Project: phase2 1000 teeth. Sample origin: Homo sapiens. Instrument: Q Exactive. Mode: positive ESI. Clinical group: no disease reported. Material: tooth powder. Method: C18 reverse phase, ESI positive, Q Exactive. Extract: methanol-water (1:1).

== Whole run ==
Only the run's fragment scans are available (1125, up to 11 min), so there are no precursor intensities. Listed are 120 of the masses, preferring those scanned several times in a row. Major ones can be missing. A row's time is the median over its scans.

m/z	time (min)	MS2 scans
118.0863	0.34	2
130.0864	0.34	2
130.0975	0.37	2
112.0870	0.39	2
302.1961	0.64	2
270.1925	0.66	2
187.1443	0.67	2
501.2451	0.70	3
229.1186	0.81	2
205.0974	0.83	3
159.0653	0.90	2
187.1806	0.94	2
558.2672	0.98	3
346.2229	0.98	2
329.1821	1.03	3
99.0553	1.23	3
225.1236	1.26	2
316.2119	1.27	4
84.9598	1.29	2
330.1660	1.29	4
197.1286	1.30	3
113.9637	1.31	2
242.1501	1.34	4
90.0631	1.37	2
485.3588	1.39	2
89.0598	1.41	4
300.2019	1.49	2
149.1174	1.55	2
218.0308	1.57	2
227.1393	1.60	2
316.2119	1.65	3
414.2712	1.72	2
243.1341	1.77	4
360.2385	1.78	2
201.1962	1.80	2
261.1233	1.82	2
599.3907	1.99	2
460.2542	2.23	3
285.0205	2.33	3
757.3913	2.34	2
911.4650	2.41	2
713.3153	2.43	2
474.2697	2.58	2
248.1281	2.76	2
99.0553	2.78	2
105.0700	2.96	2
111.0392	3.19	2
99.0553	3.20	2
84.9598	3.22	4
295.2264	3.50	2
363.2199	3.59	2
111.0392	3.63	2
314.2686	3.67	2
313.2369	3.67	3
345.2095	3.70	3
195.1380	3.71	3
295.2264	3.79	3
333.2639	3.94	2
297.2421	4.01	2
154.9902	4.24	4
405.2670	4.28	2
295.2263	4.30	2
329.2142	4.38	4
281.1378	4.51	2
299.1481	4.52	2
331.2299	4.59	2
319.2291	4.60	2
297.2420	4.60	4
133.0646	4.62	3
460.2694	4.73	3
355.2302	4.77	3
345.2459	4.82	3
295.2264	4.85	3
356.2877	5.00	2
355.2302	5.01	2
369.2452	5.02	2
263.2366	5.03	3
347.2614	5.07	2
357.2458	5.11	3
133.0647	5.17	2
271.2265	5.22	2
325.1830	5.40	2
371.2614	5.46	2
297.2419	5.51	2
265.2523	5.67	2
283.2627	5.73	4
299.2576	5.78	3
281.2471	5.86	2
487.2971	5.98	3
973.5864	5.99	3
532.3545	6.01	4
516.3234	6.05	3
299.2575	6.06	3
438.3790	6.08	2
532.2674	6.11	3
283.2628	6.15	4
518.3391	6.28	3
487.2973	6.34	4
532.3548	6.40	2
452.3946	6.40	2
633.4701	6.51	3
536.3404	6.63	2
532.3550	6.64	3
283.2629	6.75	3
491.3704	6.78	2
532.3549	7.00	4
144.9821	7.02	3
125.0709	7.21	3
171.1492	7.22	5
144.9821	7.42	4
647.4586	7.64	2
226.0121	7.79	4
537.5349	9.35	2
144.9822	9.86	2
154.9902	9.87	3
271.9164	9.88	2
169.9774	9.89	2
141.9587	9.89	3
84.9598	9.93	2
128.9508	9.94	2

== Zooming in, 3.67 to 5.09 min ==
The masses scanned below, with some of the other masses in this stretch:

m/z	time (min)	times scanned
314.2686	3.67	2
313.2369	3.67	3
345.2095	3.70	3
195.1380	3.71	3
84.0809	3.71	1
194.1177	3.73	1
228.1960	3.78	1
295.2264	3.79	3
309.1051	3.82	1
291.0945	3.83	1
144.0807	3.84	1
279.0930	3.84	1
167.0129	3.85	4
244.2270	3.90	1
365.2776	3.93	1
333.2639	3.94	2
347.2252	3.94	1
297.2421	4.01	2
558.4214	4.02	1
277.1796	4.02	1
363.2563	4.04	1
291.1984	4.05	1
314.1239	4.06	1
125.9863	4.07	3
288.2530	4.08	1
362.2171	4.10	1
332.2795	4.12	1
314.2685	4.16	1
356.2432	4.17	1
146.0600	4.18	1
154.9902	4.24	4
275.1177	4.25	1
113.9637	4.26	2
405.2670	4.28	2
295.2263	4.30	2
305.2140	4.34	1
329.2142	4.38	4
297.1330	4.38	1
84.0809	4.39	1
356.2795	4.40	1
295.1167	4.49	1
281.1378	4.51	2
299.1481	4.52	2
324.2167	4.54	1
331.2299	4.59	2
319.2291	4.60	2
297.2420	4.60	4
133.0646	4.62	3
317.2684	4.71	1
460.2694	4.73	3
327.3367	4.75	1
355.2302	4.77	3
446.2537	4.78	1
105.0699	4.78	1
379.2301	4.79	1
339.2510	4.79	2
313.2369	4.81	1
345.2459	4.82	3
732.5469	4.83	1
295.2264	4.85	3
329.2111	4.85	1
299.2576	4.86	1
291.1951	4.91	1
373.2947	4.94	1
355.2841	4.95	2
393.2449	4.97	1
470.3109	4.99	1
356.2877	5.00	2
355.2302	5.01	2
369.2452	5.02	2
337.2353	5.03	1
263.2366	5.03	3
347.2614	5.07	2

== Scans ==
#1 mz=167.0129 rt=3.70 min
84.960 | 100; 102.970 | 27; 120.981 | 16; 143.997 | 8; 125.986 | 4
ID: Likely inorganic or metal-containing ion.

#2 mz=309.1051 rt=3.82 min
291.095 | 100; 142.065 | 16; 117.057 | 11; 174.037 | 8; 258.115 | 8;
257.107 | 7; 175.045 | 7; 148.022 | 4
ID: Ion formula probably C18H17N2OS+.
Peaks:
  291.095 C18H15N2S+ (H2O lost)
  257.107 C18H13N2+
  174.037 C10H8NS+
  148.022 C8H6NS+
  142.065 C10H8N+
  117.057 C8H7N+•
Ranked candidates for C18H16N2OS [M+H]+:
  0.11 INH1, Cc1ccc(-c2csc(NC(=O)c3ccccc3)n2)c(C)c1
  0.89 none of these

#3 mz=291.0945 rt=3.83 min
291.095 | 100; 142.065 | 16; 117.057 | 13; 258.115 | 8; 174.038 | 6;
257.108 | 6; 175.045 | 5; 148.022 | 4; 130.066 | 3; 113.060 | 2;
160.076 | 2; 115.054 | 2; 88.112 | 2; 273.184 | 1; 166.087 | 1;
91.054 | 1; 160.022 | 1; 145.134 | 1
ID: C18H15N2S+; most likely C18H14N2S as [M+H]+. No structure assigned.
Peaks:
  291.095 C18H15N2S+ precursor
  258.115 C18H14N2+•
  257.108 C18H13N2+ (H2S lost)
  175.045 C10H9NS+•
  174.038 C10H8NS+
  160.022 C9H6NS+
  148.022 C8H6NS+
  142.065 C10H8N+
  130.066 C9H8N+
  117.057 C8H7N+•
  115.054 C9H7+
  91.054 C7H7+
Ranked candidates:
  0.29 C(=Cc1ccc(C=Cc2ccncc2)s1)c1ccncc1 as [M+H]+
  0.13 C[n+]1c(C=Cc2c[nH]c3ccccc23)sc2ccccc21 as [M]+
  0.07 C[n+]1c(C=Cc2cc3ccccc3[nH]2)sc2ccccc21 as [M]+
  0.51 none of these

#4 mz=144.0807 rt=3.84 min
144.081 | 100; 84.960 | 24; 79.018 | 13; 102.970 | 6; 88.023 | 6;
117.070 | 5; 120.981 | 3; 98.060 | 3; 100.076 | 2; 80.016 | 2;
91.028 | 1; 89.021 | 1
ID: Ion formula probably C10H10N+. This spectrum alone may not be enough to confirm it.

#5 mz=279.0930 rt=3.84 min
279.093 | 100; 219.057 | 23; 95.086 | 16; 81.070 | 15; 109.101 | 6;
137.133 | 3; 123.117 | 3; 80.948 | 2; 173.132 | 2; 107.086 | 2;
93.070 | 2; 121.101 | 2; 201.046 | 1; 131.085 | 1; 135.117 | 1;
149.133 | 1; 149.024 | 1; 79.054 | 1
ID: Composition C18H16OP+; not identified further.

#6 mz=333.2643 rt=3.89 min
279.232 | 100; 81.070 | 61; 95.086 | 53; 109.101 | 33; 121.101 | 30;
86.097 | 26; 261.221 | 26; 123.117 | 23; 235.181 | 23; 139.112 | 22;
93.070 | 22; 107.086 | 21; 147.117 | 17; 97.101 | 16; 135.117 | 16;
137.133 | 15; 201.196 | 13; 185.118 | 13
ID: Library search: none. No formula scored well. Low-mass fragments fit 123.117 C9H15+, 121.101 C9H13+, 109.101 C8H13+, 107.086 C8H11+, 97.101 C7H13+, 95.086 C7H11+, 93.070 C7H9+, 86.097 C5H12N+, 81.070 C6H9+. Commonly read as 86.097 (leucine or isoleucine immonium), though other structures fit.

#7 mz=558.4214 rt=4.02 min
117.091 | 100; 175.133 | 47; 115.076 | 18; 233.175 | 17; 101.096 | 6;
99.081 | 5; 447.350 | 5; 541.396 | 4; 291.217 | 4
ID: Tentatively PPG (9), CC(O)COC(C)COC(C)COC(C)COC(C)COC(C)COC(C)COC(C)COC(C)CO (C27H56O10, [M+NH4]+).
Peaks:
  233.175 C12H25O4+
  175.133 C9H19O3+
  117.091 C6H13O2+
  115.076 C6H11O2+
  101.096 C6H13O+
  99.081 C6H11O+
Ranked candidates for C27H56O10 [M+NH4]+:
  0.67 PPG (9), CC(O)COC(C)COC(C)COC(C)COC(C)COC(C)COC(C)COC(C)COC(C)CO
  0.33 none of these

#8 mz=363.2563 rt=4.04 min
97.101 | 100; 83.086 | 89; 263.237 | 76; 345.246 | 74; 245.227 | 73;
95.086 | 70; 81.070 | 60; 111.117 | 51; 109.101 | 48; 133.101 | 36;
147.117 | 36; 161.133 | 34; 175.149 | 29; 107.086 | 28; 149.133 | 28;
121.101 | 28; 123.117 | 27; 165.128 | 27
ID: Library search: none. Ranked ion formulas (unconfirmed): C19H39O4S+ 0.74. Top candidate: [M+H]+ of C19H38O4S. Under C19H39O4S+: fragment formulas: 345.246 C19H37O3S+, 263.237 C18H31O+, 245.227 C18H29+, 175.149 C13H19+, 165.128 C11H17O+, 161.133 C12H17+, 149.133 C11H17+, 147.117 C11H15+, 133.101 C10H13+, 123.117 C9H15+, 121.101 C9H13+, 111.117 C8H15+, 109.101 C8H13+, 107.086 C8H11+, 97.101 C7H13+, 95.086 C7H11+, 83.086 C6H11+, 81.070 C6H9+. Mass differences fit H2O to 345.246.

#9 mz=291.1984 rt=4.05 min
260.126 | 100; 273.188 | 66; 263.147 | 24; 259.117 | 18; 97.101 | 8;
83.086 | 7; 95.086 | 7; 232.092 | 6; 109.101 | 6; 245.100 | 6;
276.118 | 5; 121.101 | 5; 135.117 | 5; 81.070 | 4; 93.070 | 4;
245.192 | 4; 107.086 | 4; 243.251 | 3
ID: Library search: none. No formula scored well. Mass differences fit H2O to 273.188. Low-mass fragments fit 97.101 C7H13+, 83.086 C6H11+.

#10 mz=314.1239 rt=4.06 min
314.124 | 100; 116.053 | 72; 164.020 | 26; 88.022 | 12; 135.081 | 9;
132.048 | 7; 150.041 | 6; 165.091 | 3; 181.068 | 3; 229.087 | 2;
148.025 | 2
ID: Ion formula probably C14H20NO7+. This spectrum alone may not be enough to confirm it.

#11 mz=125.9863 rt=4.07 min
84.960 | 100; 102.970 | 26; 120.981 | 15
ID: Probably not a sample metabolite as such: calcium adduct ion, CaC3H4NO2+.

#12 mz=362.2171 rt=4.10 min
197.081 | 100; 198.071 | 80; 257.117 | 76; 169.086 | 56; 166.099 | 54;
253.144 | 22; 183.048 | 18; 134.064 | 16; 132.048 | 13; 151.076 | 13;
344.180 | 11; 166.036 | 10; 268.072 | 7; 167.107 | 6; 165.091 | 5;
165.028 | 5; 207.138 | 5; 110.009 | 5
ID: C17H32NO7+; most likely C17H28O7 as [M+NH4]+. No structure assigned. A better scan would help confirm this.
Peaks:
  253.144 C14H21O4+
  197.081 C10H13O4+
  169.086 C9H13O3+
  167.107 C10H15O2+
  166.099 C10H14O2+•
  165.091 C10H13O2+
  151.076 C9H11O2+

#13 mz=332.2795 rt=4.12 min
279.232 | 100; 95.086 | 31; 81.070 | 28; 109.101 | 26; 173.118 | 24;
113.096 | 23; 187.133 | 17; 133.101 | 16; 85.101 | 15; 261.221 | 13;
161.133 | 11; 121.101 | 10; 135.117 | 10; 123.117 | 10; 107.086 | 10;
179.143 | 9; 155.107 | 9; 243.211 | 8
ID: C18H38NO4+; most likely C18H34O4 as [M+NH4]+. No structure assigned.
Peaks:
  279.232 C18H31O2+ (2 H2O + NH3 lost)
  261.221 C18H29O+
  243.211 C18H27+
  187.133 C10H19O3+
  179.143 C12H19O+
  173.118 C9H17O3+
  161.133 C12H17+
  155.107 C9H15O2+
  135.117 C10H15+
  133.101 C10H13+
  123.117 C9H15+
  121.101 C9H13+
  113.096 C7H13O+
  109.101 C8H13+
  107.086 C8H11+
  95.086 C7H11+
  85.101 C6H13+
  81.070 C6H9+

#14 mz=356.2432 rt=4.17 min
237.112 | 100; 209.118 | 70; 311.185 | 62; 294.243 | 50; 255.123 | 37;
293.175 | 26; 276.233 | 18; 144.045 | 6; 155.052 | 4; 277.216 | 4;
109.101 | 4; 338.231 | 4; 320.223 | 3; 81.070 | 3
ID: Ion formula probably C19H34NO5+.
Peaks:
  311.185 C17H27O5+ (C2H7N lost)
  294.243 C18H32NO2+ (CH2O3 lost)
  293.175 C17H25O4+
  277.216 C18H29O2+ (CH5NO3 lost)
  276.233 C18H30NO+ (CH4O4 lost)
  255.123 C13H19O5+
  209.118 C12H17O3+
  144.045 C9H6NO+
Ranked candidates:
  0.08 Dodecyl gallate, CCCCCCCCCCCCOC(=O)c1cc(O)c(O)c(O)c1 as [M+NH4]+
  0.04 CCCCCC(O)C=CC=C(CCCCCCCC(=O)OC)[N+](=O)[O-] as [M+H]+
  0.88 none of these

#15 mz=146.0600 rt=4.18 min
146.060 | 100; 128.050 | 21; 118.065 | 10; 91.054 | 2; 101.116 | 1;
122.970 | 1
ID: Composition C9H8NO+; not identified further.
Peaks:
  146.060 C9H8NO+ precursor
  128.050 C9H6N+ (H2O lost)
  118.065 C8H8N+ (CO lost)
  91.054 C7H7+ (C2HNO lost)

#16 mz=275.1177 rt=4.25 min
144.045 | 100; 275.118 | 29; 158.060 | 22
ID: C18H15N2O+; most likely C18H14N2O as [M+H]+. No structure assigned.
Peaks:
  275.118 C18H15N2O+ precursor
  158.060 C10H8NO+
  144.045 C9H6NO+
Ranked candidates for C18H14N2O [M+H]+:
  0.24 3H-indol-6-yl-(5-methyl-1H-indol-2-yl)methanone, Cc1ccc2[nH]c(C(=O)c3ccc4c(c3)N=CC4)cc2c1
  0.10 1H-isoindol-5-yl-(5-methyl-1H-indol-2-yl)methanone, Cc1ccc2[nH]c(C(=O)c3ccc4c(c3)C=NC4)cc2c1
  0.03 1H-indol-6-yl-(5-methyl-1H-indol-2-yl)methanone, Cc1ccc2[nH]c(C(=O)c3ccc4cc[nH]c4c3)cc2c1
  0.63 none of these

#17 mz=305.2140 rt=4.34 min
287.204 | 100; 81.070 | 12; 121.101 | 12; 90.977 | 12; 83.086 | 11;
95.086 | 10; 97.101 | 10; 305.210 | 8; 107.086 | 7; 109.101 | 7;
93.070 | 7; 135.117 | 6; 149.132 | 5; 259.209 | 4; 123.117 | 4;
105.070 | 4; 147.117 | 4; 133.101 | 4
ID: C16H33O3S+; most likely C16H32O3S as [M+H]+. No structure assigned.
Peaks:
  287.204 C16H31O2S+ (H2O lost)
  259.209 C15H31OS+ (CH2O2 lost)
  149.132 C11H17+
  147.117 C11H15+
  135.117 C10H15+
  133.101 C10H13+
  123.117 C9H15+
  121.101 C9H13+
  109.101 C8H13+
  107.086 C8H11+
  105.070 C8H9+
  97.101 C7H13+
  95.086 C7H11+
  93.070 C7H9+
  83.086 C6H11+
  81.070 C6H9+

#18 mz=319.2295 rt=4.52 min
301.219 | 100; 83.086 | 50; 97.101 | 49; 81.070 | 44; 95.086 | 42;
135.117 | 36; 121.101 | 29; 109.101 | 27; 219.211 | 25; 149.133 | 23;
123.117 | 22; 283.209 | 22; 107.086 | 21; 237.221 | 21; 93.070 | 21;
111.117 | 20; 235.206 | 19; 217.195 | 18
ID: Level 4: C17H34O3S | [M+H]+.
Peaks:
  301.219 C17H33O2S+ (H2O lost)
  283.209 C17H31OS+ (2 H2O lost)
  237.221 C16H29O+
  235.206 C16H27O+
  219.211 C16H27+
  217.195 C16H25+
  149.133 C11H17+
  135.117 C10H15+
  123.117 C9H15+
  121.101 C9H13+
  111.117 C8H15+
  109.101 C8H13+
  107.086 C8H11+
  97.101 C7H13+
  95.086 C7H11+
  93.070 C7H9+
  83.086 C6H11+
  81.070 C6H9+

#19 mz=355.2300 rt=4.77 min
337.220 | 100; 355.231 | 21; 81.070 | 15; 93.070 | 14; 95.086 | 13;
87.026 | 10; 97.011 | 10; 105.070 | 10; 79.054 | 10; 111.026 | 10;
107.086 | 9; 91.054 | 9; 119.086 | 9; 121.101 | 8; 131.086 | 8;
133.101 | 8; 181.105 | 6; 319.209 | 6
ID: Composition C20H35O3S+; not identified further.
Peaks:
  355.231 C20H35O3S+ precursor
  337.220 C20H33O2S+ (H2O lost)
  319.209 C20H31OS+ (2 H2O lost)
  181.105 C11H17S+
  133.101 C10H13+
  131.086 C10H11+
  121.101 C9H13+
  119.086 C9H11+
  111.026 C6H7S+
  107.086 C8H11+
  105.070 C8H9+
  97.011 C5H5S+
  95.086 C7H11+
  93.070 C7H9+
  91.054 C7H7+
  87.026 C4H7S+
  81.070 C6H9+
  79.054 C6H7+

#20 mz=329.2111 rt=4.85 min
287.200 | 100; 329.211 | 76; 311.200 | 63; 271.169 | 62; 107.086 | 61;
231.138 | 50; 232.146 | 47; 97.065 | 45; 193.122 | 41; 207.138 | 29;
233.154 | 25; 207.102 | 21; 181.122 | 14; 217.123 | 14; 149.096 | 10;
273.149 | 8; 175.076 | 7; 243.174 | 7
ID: Composition C21H29O3+; not identified further.
Peaks:
  329.211 C21H29O3+ precursor
  311.200 C21H27O2+ (H2O lost)
  287.200 C19H27O2+ (C2H2O lost)
  273.149 C17H21O3+ (C4H8 lost)
  271.169 C18H23O2+ (C3H6O lost)
  243.174 C17H23O+ (C4H6O2 lost)
  233.154 C15H21O2+ (C6H8O lost)
  232.146 C15H20O2+•
  231.138 C15H19O2+ (C6H10O lost)
  217.123 C14H17O2+
  207.138 C13H19O2+
  207.102 C12H15O3+
  193.122 C12H17O2+
  181.122 C11H17O2+
  175.076 C11H11O2+
  149.096 C10H13O+
  107.086 C8H11+
  97.065 C6H9O+

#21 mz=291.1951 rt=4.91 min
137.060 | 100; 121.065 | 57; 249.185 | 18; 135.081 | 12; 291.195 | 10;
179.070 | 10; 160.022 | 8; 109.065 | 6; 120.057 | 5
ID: Ion formula probably C18H27O3+. A better scan would help confirm this.
Peaks:
  291.195 C18H27O3+ precursor
  249.185 C16H25O2+ (C2H2O lost)
  179.070 C10H11O3+
  137.060 C8H9O2+
  135.081 C9H11O+
  121.065 C8H9O+
  109.065 C7H9O+

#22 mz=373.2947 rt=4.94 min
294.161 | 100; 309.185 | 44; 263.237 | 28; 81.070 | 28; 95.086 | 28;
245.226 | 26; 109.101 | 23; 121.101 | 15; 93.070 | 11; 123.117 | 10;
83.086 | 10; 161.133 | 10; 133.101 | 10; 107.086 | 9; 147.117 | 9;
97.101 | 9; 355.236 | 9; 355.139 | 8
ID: Ion formula probably C21H41O5+.
Peaks:
  263.237 C18H31O+
  245.226 C18H29+
  161.133 C12H17+
  147.117 C11H15+
  133.101 C10H13+
  123.117 C9H15+
  121.101 C9H13+
  109.101 C8H13+
  107.086 C8H11+
  97.101 C7H13+
  95.086 C7H11+
  93.070 C7H9+
  83.086 C6H11+
  81.070 C6H9+

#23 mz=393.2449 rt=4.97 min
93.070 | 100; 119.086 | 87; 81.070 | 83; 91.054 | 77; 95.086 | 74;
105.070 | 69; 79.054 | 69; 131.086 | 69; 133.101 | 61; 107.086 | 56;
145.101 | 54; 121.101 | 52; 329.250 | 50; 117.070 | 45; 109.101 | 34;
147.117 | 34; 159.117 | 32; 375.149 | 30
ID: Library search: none. Ranked ion formulas (unconfirmed): C23H37O3S+ 0.77. Under C23H37O3S+: assigned ions: 159.117 C12H15+, 147.117 C11H15+, 145.101 C11H13+, 133.101 C10H13+, 131.086 C10H11+, 121.101 C9H13+, 119.086 C9H11+, 117.070 C9H9+, 109.101 C8H13+, 107.086 C8H11+, 105.070 C8H9+, 95.086 C7H11+, 93.070 C7H9+, 91.054 C7H7+, 81.070 C6H9+, 79.054 C6H7+.

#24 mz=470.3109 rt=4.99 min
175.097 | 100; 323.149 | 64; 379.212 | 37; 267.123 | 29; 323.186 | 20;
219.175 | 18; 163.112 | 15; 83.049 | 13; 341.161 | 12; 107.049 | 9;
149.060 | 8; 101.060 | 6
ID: C25H44NO7+; most likely C25H40O7 as [M+NH4]+. No structure assigned.
Peaks:
  341.161 C17H25O7+
  323.186 C18H27O5+
  267.123 C14H19O5+
  219.175 C15H23O+
  175.097 C8H15O4+
  163.112 C11H15O+
  149.060 C9H9O2+
  107.049 C7H7O+
  101.060 C5H9O2+
  83.049 C5H7O+
Ranked candidates for C25H40O7 [M+NH4]+:
  0.20 CCC(=O)OCC(CO)(CO)COC(=O)CCc1cc(C(C)(C)C)c(O)c(C(C)(C)C)c1 (in silico)
  0.80 none of these

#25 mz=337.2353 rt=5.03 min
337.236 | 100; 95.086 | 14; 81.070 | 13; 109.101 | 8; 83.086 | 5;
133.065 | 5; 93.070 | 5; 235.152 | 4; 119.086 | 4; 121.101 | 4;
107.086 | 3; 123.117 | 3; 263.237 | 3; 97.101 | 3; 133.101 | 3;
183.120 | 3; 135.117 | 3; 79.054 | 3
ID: C18H34NaO4+; most likely C18H34O4 as [M+Na]+. No structure assigned. Another ion of the same compound would help confirm this.
Peaks:
  337.236 C18H34NaO4+ precursor
  263.237 C18H31O+
  135.117 C10H15+
  133.101 C10H13+
  133.065 C9H9O+
  123.117 C9H15+
  121.101 C9H13+
  119.086 C9H11+
  109.101 C8H13+
  107.086 C8H11+
  97.101 C7H13+
  95.086 C7H11+
  93.070 C7H9+
  83.086 C6H11+
  81.070 C6H9+
  79.054 C6H7+

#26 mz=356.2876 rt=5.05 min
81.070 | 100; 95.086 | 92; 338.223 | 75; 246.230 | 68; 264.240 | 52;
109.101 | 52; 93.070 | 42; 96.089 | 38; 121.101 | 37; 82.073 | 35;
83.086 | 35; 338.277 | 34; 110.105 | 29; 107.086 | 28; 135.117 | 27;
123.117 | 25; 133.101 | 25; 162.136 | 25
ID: Composition C21H39O4+; not identified further. The selected precursor is its M+1 isotope peak.

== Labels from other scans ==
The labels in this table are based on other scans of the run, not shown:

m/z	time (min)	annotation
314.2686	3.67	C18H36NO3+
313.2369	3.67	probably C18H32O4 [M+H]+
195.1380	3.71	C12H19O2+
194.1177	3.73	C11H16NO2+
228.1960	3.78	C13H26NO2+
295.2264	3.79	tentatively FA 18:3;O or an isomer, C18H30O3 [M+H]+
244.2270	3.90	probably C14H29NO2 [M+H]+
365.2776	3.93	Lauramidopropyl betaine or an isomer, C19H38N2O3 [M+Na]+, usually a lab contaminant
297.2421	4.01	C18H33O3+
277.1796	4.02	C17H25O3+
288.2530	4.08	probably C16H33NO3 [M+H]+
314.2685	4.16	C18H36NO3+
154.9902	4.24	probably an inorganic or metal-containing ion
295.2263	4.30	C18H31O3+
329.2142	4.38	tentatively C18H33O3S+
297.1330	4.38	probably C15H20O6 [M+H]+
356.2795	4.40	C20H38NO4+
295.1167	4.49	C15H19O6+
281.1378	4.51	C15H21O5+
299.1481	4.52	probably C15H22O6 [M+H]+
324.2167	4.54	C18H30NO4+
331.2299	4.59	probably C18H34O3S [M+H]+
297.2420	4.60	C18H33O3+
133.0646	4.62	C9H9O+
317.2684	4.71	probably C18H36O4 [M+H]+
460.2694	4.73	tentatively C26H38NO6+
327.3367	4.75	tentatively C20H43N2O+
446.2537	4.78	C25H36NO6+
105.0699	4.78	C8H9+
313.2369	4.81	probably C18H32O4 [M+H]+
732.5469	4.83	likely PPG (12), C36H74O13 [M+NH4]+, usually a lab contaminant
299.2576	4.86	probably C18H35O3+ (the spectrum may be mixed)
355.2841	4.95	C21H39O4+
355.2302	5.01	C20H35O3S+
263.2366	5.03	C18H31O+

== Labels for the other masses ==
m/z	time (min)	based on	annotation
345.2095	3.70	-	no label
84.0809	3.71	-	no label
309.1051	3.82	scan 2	tentatively C18H17N2OS+
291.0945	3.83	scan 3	probably C18H14N2S [M+H]+
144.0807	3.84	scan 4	tentatively C10H10N+
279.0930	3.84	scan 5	probably C18H16OP+
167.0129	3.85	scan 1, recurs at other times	probably an inorganic or metal-containing ion (perhaps background, or a peak's tail)
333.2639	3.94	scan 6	no label
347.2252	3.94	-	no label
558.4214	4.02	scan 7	tentatively PPG (9), C27H56O10 [M+NH4]+, usually a lab contaminant
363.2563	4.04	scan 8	no label
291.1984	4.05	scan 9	no label
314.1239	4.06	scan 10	tentatively C14H20NO7+
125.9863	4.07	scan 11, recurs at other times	probably a calcium adduct ion (perhaps background, or a peak's tail)
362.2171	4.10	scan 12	probably C17H28O7 [M+NH4]+
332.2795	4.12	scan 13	probably C18H34O4 [M+NH4]+
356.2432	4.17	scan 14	tentatively C19H34NO5+
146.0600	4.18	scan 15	C9H8NO+
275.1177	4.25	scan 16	probably C18H14N2O [M+H]+
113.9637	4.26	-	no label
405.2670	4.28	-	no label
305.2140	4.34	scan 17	probably C16H32O3S [M+H]+
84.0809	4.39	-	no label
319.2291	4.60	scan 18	probably C17H34O3S [M+H]+
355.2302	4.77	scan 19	C20H35O3S+
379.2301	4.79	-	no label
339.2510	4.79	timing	probably [M+Na]+ of the molecule that gives 317.2684 (C18H36O4)
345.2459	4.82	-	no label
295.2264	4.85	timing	probably [M+H-H2O]+ of the molecule that gives 313.2369 (C18H32O4)
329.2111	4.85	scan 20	C21H29O3+
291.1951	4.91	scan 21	tentatively C18H27O3+
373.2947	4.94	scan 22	tentatively C21H41O5+
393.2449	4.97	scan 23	no label
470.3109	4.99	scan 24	probably C25H40O7 [M+NH4]+
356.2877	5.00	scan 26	perhaps an isotope peak of C21H39O4+
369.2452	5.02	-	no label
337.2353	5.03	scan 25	probably C18H34O4 [M+Na]+
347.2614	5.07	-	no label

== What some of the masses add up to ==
- At 4.71 min, 2 masses probably come from one molecule, C18H36O4: 317.2684 [M+H]+ and 339.2510 [M+Na]+.
- At 4.81 min, 2 masses probably come from one molecule, C18H32O4: 313.2369 [M+H]+ and 295.2264 [M+H-H2O]+.